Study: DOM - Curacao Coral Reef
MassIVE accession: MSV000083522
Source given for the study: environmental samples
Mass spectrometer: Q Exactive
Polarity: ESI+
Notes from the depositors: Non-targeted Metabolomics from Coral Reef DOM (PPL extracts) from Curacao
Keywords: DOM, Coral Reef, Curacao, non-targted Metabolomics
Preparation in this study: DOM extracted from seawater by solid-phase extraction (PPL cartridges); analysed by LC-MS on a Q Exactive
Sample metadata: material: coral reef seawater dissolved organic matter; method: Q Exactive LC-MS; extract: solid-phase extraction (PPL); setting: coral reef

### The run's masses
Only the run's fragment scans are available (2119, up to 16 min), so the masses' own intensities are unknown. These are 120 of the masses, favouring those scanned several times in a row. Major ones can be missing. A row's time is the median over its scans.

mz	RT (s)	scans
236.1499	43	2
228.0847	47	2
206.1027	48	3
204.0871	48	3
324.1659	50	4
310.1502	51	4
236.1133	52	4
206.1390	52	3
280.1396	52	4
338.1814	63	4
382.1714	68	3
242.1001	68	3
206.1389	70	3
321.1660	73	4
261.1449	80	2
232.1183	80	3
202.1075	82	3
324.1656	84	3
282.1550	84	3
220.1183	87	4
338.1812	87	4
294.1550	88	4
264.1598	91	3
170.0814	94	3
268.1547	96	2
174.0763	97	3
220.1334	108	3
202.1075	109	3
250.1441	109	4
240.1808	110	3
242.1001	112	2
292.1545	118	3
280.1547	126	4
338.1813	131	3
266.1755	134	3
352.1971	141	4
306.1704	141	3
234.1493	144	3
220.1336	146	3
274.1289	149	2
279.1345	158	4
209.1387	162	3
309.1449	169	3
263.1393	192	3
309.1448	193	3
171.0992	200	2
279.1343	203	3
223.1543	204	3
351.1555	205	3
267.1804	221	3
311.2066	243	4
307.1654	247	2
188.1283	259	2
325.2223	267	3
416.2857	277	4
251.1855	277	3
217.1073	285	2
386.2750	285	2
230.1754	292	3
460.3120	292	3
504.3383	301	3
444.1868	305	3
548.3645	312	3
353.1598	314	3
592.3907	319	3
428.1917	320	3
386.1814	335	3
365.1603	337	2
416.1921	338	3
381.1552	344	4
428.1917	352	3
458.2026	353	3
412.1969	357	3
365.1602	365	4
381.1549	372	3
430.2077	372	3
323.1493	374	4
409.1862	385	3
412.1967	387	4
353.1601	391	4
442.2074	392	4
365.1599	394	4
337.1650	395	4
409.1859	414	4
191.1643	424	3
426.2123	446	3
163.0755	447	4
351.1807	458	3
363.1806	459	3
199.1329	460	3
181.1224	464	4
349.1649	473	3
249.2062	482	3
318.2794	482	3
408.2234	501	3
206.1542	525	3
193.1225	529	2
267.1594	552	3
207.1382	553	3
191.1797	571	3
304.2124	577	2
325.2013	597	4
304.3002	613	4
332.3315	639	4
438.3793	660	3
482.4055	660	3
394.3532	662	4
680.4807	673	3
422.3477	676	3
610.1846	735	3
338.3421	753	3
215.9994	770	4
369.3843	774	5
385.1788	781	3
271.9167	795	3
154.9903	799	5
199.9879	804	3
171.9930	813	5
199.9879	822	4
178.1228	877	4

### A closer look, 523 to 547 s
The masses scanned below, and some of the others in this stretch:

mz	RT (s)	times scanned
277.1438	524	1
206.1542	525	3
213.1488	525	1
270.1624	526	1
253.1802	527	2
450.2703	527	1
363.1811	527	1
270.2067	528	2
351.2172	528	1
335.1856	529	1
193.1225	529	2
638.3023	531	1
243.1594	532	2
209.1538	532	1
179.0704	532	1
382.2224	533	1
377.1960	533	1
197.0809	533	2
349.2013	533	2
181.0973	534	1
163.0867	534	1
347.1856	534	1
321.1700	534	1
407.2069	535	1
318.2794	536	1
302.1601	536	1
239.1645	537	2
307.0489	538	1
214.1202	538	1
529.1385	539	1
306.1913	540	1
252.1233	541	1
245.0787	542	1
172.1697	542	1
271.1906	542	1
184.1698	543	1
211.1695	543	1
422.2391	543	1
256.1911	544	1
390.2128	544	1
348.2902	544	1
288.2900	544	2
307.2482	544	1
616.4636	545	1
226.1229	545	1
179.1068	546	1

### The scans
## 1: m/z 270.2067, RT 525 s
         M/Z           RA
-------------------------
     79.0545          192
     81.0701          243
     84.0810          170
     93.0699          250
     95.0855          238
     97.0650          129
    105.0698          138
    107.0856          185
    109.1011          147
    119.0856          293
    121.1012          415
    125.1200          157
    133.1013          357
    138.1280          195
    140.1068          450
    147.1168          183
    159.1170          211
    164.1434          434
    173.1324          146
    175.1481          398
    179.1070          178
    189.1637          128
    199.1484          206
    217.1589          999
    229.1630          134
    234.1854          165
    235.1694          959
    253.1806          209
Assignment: Composition C15H28NO3+; not identified further. Estimated probability 1.00.
Assigned peaks:
  79.0545 = C6H7+
  81.0701 = C6H9+
  93.0699 = C7H9+
  95.0855 = C7H11+
  97.0650 = C6H9O+
  105.0698 = C8H9+
  107.0856 = C8H11+
  109.1011 = C8H13+
  119.0856 = C9H11+
  121.1012 = C9H13+
  133.1013 = C10H13+
  147.1168 = C11H15+
  159.1170 = C12H15+
  164.1434 = C11H18N+
  173.1324 = C13H17+
  175.1481 = C13H19+
  189.1637 = C14H21+
  199.1484 = C15H19+
  217.1589 = C15H21O+ (2 H2O + NH3 lost)
  234.1854 = C15H24NO+ (2 H2O lost)
  235.1694 = C15H23O2+ (H2O + NH3 lost)
  253.1806 = C15H25O3+ (NH3 lost)

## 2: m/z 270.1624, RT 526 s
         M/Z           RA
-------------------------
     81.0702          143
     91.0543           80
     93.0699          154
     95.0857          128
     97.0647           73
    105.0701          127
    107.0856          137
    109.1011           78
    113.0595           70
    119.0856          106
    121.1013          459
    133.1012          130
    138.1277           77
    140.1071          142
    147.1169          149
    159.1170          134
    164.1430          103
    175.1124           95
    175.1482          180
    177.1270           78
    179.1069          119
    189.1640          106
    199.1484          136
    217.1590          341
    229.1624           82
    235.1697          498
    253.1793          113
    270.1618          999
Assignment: Low-mass fragments fit 164.1430 C11H18N+, 147.1169 C11H15+, 140.1071 C8H14NO+, 138.1277 C9H16N+, 133.1012 C10H13+, 121.1013 C9H13+, 119.0856 C9H11+, 109.1011 C8H13+, 107.0856 C8H11+, 105.0701 C8H9+, 97.0647 C6H9O+, 95.0857 C7H11+, 93.0699 C7H9+, 91.0543 C7H7+, 81.0702 C6H9+. Commonly read as 91.0543 (benzyl or tropylium), though other structures fit.

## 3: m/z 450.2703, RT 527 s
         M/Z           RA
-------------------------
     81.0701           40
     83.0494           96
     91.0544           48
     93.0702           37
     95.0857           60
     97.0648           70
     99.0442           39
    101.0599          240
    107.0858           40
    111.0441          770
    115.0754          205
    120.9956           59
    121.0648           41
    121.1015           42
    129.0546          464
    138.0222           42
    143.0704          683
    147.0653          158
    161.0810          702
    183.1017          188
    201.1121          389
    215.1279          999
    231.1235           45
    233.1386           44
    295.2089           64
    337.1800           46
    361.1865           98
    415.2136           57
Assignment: Likely formula C21H36O9 ([M+NH4]+, ion C21H40NO9+). Estimated probability 0.96.
Assigned peaks:
  83.0494 = C5H7O+
  91.0544 = C7H7+
  95.0857 = C7H11+
  97.0648 = C6H9O+
  101.0599 = C5H9O2+
  111.0441 = C6H7O2+
  115.0754 = C6H11O2+
  121.0648 = C8H9O+
  121.1015 = C9H13+
  129.0546 = C6H9O3+
  143.0704 = C7H11O3+
  147.0653 = C6H11O4+
  161.0810 = C7H13O4+
  183.1017 = C10H15O3+
  201.1121 = C10H17O4+
  215.1279 = C11H19O4+
  231.1235 = C11H19O5+
  233.1386 = C11H21O5+
  361.1865 = C17H29O8+ (C4H11NO lost)

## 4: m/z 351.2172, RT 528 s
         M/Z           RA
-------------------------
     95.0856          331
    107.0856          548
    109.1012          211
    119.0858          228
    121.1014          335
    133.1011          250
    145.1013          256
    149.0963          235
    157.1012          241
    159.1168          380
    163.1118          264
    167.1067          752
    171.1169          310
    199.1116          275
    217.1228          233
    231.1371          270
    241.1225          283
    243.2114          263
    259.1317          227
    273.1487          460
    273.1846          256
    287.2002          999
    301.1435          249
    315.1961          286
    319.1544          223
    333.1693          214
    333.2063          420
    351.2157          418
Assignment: Composition C20H31O5+; not identified further. Estimated probability 1.00.
Assigned peaks:
  95.0856 = C7H11+
  107.0856 = C8H11+
  109.1012 = C8H13+
  119.0858 = C9H11+
  121.1014 = C9H13+
  133.1011 = C10H13+
  145.1013 = C11H13+
  149.0963 = C10H13O+
  157.1012 = C12H13+
  159.1168 = C12H15+
  163.1118 = C11H15O+
  167.1067 = C10H15O2+
  171.1169 = C13H15+
  217.1228 = C14H17O2+
  231.1371 = C15H19O2+
  243.2114 = C18H27+
  273.1487 = C17H21O3+
  273.1846 = C18H25O2+ (C2H6O3 lost)
  287.2002 = C19H27O2+ (CH2O2 + H2O lost)
  315.1961 = C20H27O3+ (2 H2O lost)
  333.2063 = C20H29O4+ (H2O lost)
  351.2157 = C20H31O5+ precursor

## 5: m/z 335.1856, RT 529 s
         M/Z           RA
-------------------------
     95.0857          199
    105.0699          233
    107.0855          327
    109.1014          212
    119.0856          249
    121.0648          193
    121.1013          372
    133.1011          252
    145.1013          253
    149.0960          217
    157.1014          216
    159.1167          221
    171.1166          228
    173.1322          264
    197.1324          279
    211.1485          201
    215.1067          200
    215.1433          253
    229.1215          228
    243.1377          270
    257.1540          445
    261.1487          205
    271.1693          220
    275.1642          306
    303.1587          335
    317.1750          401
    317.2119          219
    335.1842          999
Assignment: Composition C19H27O5+; not identified further. Estimated probability 1.00.
Assigned peaks:
  95.0857 = C7H11+
  105.0699 = C8H9+
  107.0855 = C8H11+
  109.1014 = C8H13+
  119.0856 = C9H11+
  121.0648 = C8H9O+
  121.1013 = C9H13+
  133.1011 = C10H13+
  145.1013 = C11H13+
  149.0960 = C10H13O+
  157.1014 = C12H13+
  159.1167 = C12H15+
  171.1166 = C13H15+
  173.1322 = C13H17+
  197.1324 = C15H17+
  211.1485 = C16H19+
  215.1067 = C14H15O2+
  215.1433 = C15H19O+
  229.1215 = C15H17O2+
  243.1377 = C16H19O2+ (C3H8O3 lost)
  257.1540 = C17H21O2+ (C2H6O3 lost)
  261.1487 = C16H21O3+ (C3H6O2 lost)
  271.1693 = C18H23O2+ (CH2O2 + H2O lost)
  275.1642 = C17H23O3+ (C2H4O2 lost)
  303.1587 = C18H23O4+ (CH4O lost)
  317.1750 = C19H25O4+ (H2O lost)
  335.1842 = C19H27O5+ precursor

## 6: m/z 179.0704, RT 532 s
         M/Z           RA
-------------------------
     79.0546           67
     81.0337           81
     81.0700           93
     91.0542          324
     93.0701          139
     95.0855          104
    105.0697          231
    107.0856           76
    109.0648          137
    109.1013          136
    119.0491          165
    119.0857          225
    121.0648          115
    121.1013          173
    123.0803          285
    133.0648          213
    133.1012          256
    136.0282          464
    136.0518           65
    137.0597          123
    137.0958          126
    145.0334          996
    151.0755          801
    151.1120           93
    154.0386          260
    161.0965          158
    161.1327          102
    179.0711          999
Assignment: Composition C10H11O3+; not identified further. Estimated probability 1.00.
Assigned peaks:
  79.0546 = C6H7+
  81.0337 = C5H5O+ (C5H6O2 lost)
  81.0700 = C6H9+ (C4H2O3 lost)
  91.0542 = C7H7+ (C3H4O3 lost)
  93.0701 = C7H9+ (C3H2O3 lost)
  95.0855 = C7H11+ (C3O3 lost)
  105.0697 = C8H9+ (C2H2O3 lost)
  107.0856 = C8H11+ (C2O3 lost)
  109.0648 = C7H9O+ (C3H2O2 lost)
  119.0491 = C8H7O+ (C2H4O2 lost)
  121.0648 = C8H9O+ (C2H2O2 lost)
  123.0803 = C8H11O+ (C2O2 lost)
  133.0648 = C9H9O+ (CH2O2 lost)
  137.0597 = C8H9O2+ (C2H2O lost)
  151.0755 = C9H11O2+ (CO lost)
  179.0711 = C10H11O3+ precursor

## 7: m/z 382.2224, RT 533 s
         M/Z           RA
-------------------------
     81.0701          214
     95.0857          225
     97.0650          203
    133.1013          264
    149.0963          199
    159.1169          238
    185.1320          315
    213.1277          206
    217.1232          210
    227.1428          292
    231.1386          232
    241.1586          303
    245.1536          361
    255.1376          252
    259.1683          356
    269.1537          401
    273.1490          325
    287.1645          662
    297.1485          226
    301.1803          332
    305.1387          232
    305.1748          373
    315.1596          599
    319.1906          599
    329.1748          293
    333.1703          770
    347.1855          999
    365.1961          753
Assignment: Likely formula C20H28O6 ([M+NH4]+, ion C20H32NO6+). Estimated probability 0.95.
Assigned peaks:
  81.0701 = C6H9+
  95.0857 = C7H11+
  97.0650 = C6H9O+
  133.1013 = C10H13+
  149.0963 = C10H13O+
  159.1169 = C12H15+
  185.1320 = C14H17+
  217.1232 = C14H17O2+
  231.1386 = C15H19O2+
  241.1586 = C17H21O+
  245.1536 = C16H21O2+
  255.1376 = C17H19O2+
  259.1683 = C17H23O2+
  269.1537 = C18H21O2+
  273.1490 = C17H21O3+
  287.1645 = C18H23O3+
  297.1485 = C19H21O3+
  301.1803 = C19H25O3+
  305.1387 = C17H21O5+
  305.1748 = C18H25O4+ (C2H7NO2 lost)
  315.1596 = C19H23O4+
  319.1906 = C19H27O4+ (CH5NO2 lost)
  329.1748 = C20H25O4+ (2 H2O + NH3 lost)
  333.1703 = C19H25O5+
  347.1855 = C20H27O5+ (H2O + NH3 lost)
  365.1961 = C20H29O6+ (NH3 lost)

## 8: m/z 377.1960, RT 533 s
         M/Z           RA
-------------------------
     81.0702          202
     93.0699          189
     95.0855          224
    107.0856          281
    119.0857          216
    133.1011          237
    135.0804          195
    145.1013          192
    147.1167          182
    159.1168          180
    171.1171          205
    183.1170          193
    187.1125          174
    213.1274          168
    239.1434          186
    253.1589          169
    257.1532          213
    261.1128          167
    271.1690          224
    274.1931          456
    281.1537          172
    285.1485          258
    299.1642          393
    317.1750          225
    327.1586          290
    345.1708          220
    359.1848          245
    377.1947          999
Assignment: Composition C21H29O6+; not identified further. Estimated probability 1.00.
Assigned peaks:
  81.0702 = C6H9+
  93.0699 = C7H9+
  95.0855 = C7H11+
  107.0856 = C8H11+
  119.0857 = C9H11+
  133.1011 = C10H13+
  135.0804 = C9H11O+
  145.1013 = C11H13+
  147.1167 = C11H15+
  159.1168 = C12H15+
  171.1171 = C13H15+
  183.1170 = C14H15+
  187.1125 = C13H15O+
  213.1274 = C15H17O+
  239.1434 = C17H19O+
  253.1589 = C18H21O+
  257.1532 = C17H21O2+
  261.1128 = C15H17O4+
  271.1690 = C18H23O2+
  274.1931 = C18H26O2+•
  281.1537 = C19H21O2+
  285.1485 = C18H21O3+ (C3H8O3 lost)
  299.1642 = C19H23O3+ (C2H6O3 lost)
  317.1750 = C19H25O4+ (C2H4O2 lost)
  327.1586 = C20H23O4+
  345.1708 = C20H25O5+ (CH4O lost)
  359.1848 = C21H27O5+ (H2O lost)
  377.1947 = C21H29O6+ precursor

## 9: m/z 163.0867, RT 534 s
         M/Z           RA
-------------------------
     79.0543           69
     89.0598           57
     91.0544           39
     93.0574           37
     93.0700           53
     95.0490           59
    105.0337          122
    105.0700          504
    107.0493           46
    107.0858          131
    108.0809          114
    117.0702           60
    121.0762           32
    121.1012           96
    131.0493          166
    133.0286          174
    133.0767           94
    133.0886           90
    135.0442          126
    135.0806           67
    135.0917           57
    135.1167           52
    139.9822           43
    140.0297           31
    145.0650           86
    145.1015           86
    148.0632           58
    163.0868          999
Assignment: Composition C9H11N2O+; not identified further. Estimated probability 0.96.
Assigned peaks:
  79.0543 = C6H7+ (C3H4N2O lost)
  91.0544 = C7H7+ (C2H4N2O lost)
  93.0700 = C7H9+ (C2H2N2O lost)
  95.0490 = C6H7O+ (C3H4N2 lost)
  105.0337 = C7H5O+ (C2H6N2 lost)
  105.0700 = C8H9+ (CH2N2O lost)
  107.0493 = C7H7O+ (C2H4N2 lost)
  107.0858 = C8H11+ (CN2O lost)
  108.0809 = C7H10N+ (C2HNO lost)
  121.0762 = C7H9N2+ (C2H2O lost)
  133.0767 = C8H9N2+ (CH2O lost)
  135.0917 = C8H11N2+ (CO lost)
  148.0632 = C8H8N2O+•
  163.0868 = C9H11N2O+ precursor

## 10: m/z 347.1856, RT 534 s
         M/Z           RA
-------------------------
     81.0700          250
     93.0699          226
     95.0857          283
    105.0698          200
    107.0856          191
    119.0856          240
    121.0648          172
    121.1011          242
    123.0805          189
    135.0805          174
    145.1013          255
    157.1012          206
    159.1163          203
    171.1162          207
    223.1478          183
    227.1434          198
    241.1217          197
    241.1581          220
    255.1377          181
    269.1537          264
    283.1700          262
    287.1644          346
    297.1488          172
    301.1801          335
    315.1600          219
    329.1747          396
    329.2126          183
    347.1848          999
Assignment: Elutes with scan 7, and the two masses fit one molecule, C20H28O6, as [M+NH4]+ there and [M+H-H2O]+ here. That would make the ion C20H27O5+.
Assigned peaks:
  81.0700 = C6H9+
  93.0699 = C7H9+
  95.0857 = C7H11+
  105.0698 = C8H9+
  107.0856 = C8H11+
  119.0856 = C9H11+
  121.0648 = C8H9O+
  121.1011 = C9H13+
  123.0805 = C8H11O+
  135.0805 = C9H11O+
  145.1013 = C11H13+
  157.1012 = C12H13+
  159.1163 = C12H15+
  171.1162 = C13H15+
  223.1478 = C17H19+
  227.1434 = C16H19O+
  241.1217 = C16H17O2+
  241.1581 = C17H21O+
  255.1377 = C17H19O2+ (C3H8O3 lost)
  269.1537 = C18H21O2+ (C2H6O3 lost)
  283.1700 = C19H23O2+ (CH2O2 + H2O lost)
  287.1644 = C18H23O3+ (C2H4O2 lost)
  297.1488 = C19H21O3+
  301.1801 = C19H25O3+ (CH2O2 lost)
  315.1600 = C19H23O4+ (CH4O lost)
  329.1747 = C20H25O4+ (H2O lost)
  347.1848 = C20H27O5+ precursor

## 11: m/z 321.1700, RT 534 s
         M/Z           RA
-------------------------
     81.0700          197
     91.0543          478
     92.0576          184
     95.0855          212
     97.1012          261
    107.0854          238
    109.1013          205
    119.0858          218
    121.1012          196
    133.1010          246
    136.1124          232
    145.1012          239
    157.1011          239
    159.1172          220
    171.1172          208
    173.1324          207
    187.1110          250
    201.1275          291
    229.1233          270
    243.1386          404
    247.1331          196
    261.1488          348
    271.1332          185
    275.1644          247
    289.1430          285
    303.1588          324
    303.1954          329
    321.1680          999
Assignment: Likely formula C18H24O5 ([M+H]+, ion C18H25O5+). Estimated probability 0.71.
Assigned peaks:
  81.0700 = C6H9+
  91.0543 = C7H7+
  95.0855 = C7H11+
  97.1012 = C7H13+
  107.0854 = C8H11+
  109.1013 = C8H13+
  119.0858 = C9H11+
  121.1012 = C9H13+
  133.1010 = C10H13+
  145.1012 = C11H13+
  157.1011 = C12H13+
  159.1172 = C12H15+
  171.1172 = C13H15+
  173.1324 = C13H17+
  187.1110 = C13H15O+
  201.1275 = C14H17O+
  229.1233 = C15H17O2+ (C3H8O3 lost)
  243.1386 = C16H19O2+ (C2H6O3 lost)
  247.1331 = C15H19O3+ (C3H6O2 lost)
  261.1488 = C16H21O3+ (C2H4O2 lost)
  271.1332 = C17H19O3+
  275.1644 = C17H23O3+ (CH2O2 lost)
  289.1430 = C17H21O4+ (CH4O lost)
  303.1588 = C18H23O4+ (H2O lost)
  321.1680 = C18H25O5+ precursor
Ranked candidates for C18H26O6 [M+H-H2O]+:
  COC1OC(=O)CC2C3(C)CCCC(C)(C(C)=O)C3C(O)C3OC132, p=0.19
  other, p=0.81

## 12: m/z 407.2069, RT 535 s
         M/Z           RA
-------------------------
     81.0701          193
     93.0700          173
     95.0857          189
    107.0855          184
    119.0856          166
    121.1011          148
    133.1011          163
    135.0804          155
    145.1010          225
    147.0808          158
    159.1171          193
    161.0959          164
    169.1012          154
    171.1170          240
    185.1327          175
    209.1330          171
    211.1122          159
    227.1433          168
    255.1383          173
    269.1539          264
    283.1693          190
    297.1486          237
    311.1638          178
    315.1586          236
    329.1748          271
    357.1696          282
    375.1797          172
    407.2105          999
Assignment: Likely calcium adduct ion: CaC16H36N4O3Cl+. Estimated probability 0.52.

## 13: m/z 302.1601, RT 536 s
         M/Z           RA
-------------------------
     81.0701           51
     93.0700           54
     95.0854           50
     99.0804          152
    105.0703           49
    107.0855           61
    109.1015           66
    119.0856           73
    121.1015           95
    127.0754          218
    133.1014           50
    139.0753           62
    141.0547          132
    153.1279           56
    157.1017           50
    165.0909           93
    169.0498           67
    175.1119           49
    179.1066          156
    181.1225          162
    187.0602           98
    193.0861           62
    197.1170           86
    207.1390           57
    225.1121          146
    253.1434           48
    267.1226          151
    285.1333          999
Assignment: Likely formula C14H20O6 ([M+NH4]+, ion C14H24NO6+). Estimated probability 0.96.
Assigned peaks:
  81.0701 = C6H9+
  93.0700 = C7H9+
  95.0854 = C7H11+
  99.0804 = C6H11O+
  105.0703 = C8H9+
  107.0855 = C8H11+
  109.1015 = C8H13+
  119.0856 = C9H11+
  121.1015 = C9H13+
  127.0754 = C7H11O2+
  133.1014 = C10H13+
  139.0753 = C8H11O2+
  141.0547 = C7H9O3+
  153.1279 = C10H17O+
  157.1017 = C12H13+
  165.0909 = C10H13O2+
  169.0498 = C8H9O4+
  175.1119 = C12H15O+
  179.1066 = C11H15O2+
  181.1225 = C11H17O2+
  187.0602 = C8H11O5+
  193.0861 = C11H13O3+
  197.1170 = C11H17O3+
  207.1390 = C13H19O2+ (CH5NO4 lost)
  225.1121 = C12H17O4+ (C2H7NO2 lost)
  267.1226 = C14H19O5+ (H2O + NH3 lost)
  285.1333 = C14H21O6+ (NH3 lost)

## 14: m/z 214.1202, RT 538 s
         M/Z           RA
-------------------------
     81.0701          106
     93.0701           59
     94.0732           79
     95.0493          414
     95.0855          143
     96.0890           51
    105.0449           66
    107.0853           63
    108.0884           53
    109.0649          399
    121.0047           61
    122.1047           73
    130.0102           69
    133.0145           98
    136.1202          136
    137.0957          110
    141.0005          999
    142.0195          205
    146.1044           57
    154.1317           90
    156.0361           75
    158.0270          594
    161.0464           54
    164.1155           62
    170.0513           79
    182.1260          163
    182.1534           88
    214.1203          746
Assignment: Low-mass fragments fit 109.0649 C7H9O+, 107.0853 C8H11+, 95.0855 C7H11+, 95.0493 C6H7O+, 93.0701 C7H9+, 81.0701 C6H9+.

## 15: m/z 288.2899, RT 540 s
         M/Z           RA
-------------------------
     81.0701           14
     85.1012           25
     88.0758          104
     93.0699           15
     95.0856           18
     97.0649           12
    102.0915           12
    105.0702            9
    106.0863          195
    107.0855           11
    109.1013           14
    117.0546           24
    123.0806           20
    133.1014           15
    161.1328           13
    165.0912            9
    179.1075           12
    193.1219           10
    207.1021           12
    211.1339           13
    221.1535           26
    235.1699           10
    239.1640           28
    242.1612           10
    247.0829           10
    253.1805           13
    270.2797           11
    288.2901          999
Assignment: Composition C17H38NO2+; not identified further. Estimated probability 0.97.
Assigned peaks:
  81.0701 = C6H9+
  85.1012 = C6H13+
  88.0758 = C4H10NO+
  93.0699 = C7H9+
  95.0856 = C7H11+
  97.0649 = C6H9O+
  102.0915 = C5H12NO+
  106.0863 = C4H12NO2+
  107.0855 = C8H11+
  109.1013 = C8H13+
  270.2797 = C17H36NO+ (H2O lost)
  288.2901 = C17H38NO2+ precursor
Ranked candidates for C17H34O2 [M+NH4]+:
  Methyl hexadecanoate, CCCCCCCCCCCCCCCC(=O)OC, p=0.24
  FA 17:0, CCCCCCCCCCCCCCCCC(=O)O, p=0.16
  other, p=0.60

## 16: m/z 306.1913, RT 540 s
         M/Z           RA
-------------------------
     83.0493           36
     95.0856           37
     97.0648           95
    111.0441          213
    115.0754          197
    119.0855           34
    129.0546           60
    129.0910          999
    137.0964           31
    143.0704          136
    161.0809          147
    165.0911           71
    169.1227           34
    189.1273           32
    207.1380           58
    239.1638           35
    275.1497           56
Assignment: Tentatively 6-O-(6-methoxy-6-oxohexyl) 1-O-methyl hexanedioate, COC(=O)CCCCCOC(=O)CCCCC(=O)OC or a related isomer (C14H24O6, [M+NH4]+). Estimated probability 0.51.
Assigned peaks:
  97.0648 = C6H9O+
  111.0441 = C6H7O2+
  115.0754 = C6H11O2+
  129.0546 = C6H9O3+
  129.0910 = C7H13O2+
  143.0704 = C7H11O3+
  161.0809 = C7H13O4+
  165.0911 = C10H13O2+
  207.1380 = C13H19O2+
  275.1497 = C13H23O6+ (CH5N lost)
Ranked candidates for C14H24O6 [M+NH4]+:
  6-O-(6-methoxy-6-oxohexyl) 1-O-methyl hexanedioate, COC(=O)CCCCCOC(=O)CCCCC(=O)OC, p=0.27
  other, p=0.73

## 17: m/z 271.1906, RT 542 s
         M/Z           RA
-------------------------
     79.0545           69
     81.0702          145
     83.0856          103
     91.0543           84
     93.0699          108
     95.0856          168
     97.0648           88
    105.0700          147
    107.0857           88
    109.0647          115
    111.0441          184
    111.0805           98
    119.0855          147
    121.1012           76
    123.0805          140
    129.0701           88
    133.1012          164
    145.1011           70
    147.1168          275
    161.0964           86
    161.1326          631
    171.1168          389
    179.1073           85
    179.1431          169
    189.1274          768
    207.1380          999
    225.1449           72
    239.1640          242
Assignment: Likely formula C15H26O4 ([M+H]+, ion C15H27O4+). Estimated probability 0.91.
Assigned peaks:
  79.0545 = C6H7+
  81.0702 = C6H9+
  83.0856 = C6H11+
  91.0543 = C7H7+
  93.0699 = C7H9+
  95.0856 = C7H11+
  97.0648 = C6H9O+
  105.0700 = C8H9+
  107.0857 = C8H11+
  109.0647 = C7H9O+
  111.0441 = C6H7O2+
  111.0805 = C7H11O+
  119.0855 = C9H11+
  121.1012 = C9H13+
  123.0805 = C8H11O+
  129.0701 = C10H9+
  133.1012 = C10H13+
  145.1011 = C11H13+
  147.1168 = C11H15+
  161.1326 = C12H17+
  171.1168 = C13H15+
  179.1431 = C12H19O+ (C3H8O3 lost)
  189.1274 = C13H17O+
  207.1380 = C13H19O2+
  239.1640 = C14H23O3+ (CH4O lost)

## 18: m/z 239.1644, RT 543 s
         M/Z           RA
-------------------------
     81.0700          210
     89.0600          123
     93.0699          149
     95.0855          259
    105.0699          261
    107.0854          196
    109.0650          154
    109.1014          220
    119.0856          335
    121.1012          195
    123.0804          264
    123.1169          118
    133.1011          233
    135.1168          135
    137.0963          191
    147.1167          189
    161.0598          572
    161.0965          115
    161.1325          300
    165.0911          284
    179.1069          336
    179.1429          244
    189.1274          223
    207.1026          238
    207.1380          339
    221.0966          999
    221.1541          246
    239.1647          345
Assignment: Likely formula C14H22O3 ([M+H]+, ion C14H23O3+). Estimated probability 0.83.
Assigned peaks:
  81.0700 = C6H9+
  93.0699 = C7H9+
  95.0855 = C7H11+
  105.0699 = C8H9+
  107.0854 = C8H11+
  109.0650 = C7H9O+
  109.1014 = C8H13+
  119.0856 = C9H11+
  121.1012 = C9H13+
  123.0804 = C8H11O+
  123.1169 = C9H15+
  133.1011 = C10H13+
  135.1168 = C10H15+
  137.0963 = C9H13O+
  147.1167 = C11H15+ (C3H8O3 lost)
  161.0965 = C11H13O+
  161.1325 = C12H17+ (C2H6O3 lost)
  165.0911 = C10H13O2+ (C4H10O lost)
  179.1069 = C11H15O2+ (C3H8O lost)
  179.1429 = C12H19O+ (C2H4O2 lost)
  189.1274 = C13H17O+
  207.1380 = C13H19O2+ (CH4O lost)
  221.1541 = C14H21O2+ (H2O lost)
  239.1647 = C14H23O3+ precursor

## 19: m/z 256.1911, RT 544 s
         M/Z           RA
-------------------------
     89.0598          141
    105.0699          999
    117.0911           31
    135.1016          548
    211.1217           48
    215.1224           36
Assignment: Likely formula C14H22O3 ([M+NH4]+, ion C14H26NO3+). Estimated probability 0.91. Class: Benzene and substituted derivatives.
Assigned peaks:
  105.0699 = C8H9+
  135.1016 = C6H15O3+
Ranked candidates for C14H22O3 [M+NH4]+:
  CCOCCOCCOC(C)c1ccccc1 (in silico), p=0.15
  other, p=0.85

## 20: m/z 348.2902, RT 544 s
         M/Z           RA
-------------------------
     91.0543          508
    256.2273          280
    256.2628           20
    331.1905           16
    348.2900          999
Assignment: Composition C22H38NO2+; not identified further. Estimated probability 1.00.
Assigned peaks:
  91.0543 = C7H7+
  256.2273 = C15H30NO2+ (C7H8 lost)
  348.2900 = C22H38NO2+ precursor

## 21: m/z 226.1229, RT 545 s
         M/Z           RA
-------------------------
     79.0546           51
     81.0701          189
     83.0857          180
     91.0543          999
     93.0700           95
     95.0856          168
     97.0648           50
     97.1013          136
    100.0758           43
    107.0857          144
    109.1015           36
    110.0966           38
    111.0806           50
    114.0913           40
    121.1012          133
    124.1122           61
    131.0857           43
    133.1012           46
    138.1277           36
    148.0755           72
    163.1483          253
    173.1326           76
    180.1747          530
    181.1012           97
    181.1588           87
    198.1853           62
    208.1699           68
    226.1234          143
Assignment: Composition C15H16NO+; not identified further. Estimated probability 0.91.
Assigned peaks:
  79.0546 = C6H7+
  81.0701 = C6H9+
  83.0857 = C6H11+
  91.0543 = C7H7+
  93.0700 = C7H9+
  95.0856 = C7H11+
  97.0648 = C6H9O+
  100.0758 = C5H10NO+
  107.0857 = C8H11+
  111.0806 = C7H11O+
  121.1012 = C9H13+
  131.0857 = C10H11+ (C5H5NO lost)
  133.1012 = C10H13+ (C5H3NO lost)
  148.0755 = C9H10NO+ (C6H6 lost)
  181.1012 = C14H13+ (CH3NO lost)
  226.1234 = C15H16NO+ precursor

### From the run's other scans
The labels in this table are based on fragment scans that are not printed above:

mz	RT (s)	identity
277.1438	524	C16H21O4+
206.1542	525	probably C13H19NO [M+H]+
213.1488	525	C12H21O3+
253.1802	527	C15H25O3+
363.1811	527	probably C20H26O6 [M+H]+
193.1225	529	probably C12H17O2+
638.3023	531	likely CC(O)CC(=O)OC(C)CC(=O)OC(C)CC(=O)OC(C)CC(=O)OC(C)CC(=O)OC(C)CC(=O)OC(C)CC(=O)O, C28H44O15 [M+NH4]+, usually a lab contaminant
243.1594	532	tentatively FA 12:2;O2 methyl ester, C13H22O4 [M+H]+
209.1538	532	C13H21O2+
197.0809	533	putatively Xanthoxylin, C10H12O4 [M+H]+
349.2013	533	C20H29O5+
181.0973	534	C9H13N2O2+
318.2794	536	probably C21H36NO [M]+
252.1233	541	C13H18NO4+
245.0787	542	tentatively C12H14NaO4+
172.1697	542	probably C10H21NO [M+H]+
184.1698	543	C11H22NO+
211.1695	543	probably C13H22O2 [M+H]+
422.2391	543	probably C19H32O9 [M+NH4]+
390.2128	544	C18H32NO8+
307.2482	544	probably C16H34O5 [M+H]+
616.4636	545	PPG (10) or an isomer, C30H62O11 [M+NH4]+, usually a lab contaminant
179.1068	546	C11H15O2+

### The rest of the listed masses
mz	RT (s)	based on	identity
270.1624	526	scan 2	unknown
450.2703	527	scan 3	probably C21H36O9 [M+NH4]+
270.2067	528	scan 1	C15H28NO3+
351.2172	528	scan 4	C20H31O5+
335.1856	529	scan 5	C19H27O5+
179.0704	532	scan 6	C10H11O3+
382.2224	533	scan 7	probably C20H28O6 [M+NH4]+
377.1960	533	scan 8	C21H29O6+
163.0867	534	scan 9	C9H11N2O+
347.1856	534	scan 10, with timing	probably [M+H-H2O]+ of the molecule that gives 382.2224 (C20H28O6)
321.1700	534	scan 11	probably C18H24O5 [M+H]+
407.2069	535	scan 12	probably a calcium adduct ion
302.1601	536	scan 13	probably C14H20O6 [M+NH4]+
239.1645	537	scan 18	probably C14H22O3 [M+H]+
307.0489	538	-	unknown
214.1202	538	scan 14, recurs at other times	unknown (perhaps background, or a peak's tail)
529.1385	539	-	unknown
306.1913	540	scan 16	tentatively 6-O-(6-methoxy-6-oxohexyl) 1-O-methyl hexanedioate or an isomer, C14H24O6 [M+NH4]+, usually a lab contaminant
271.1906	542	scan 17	probably C15H26O4 [M+H]+
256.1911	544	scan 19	probably C14H22O3 [M+NH4]+
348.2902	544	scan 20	C22H38NO2+
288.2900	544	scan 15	C17H38NO2+
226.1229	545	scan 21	C15H16NO+

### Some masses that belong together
- At 533 s, 2 masses probably come from one molecule, C20H28O6: 382.2224 [M+NH4]+ and 347.1856 [M+H-H2O]+.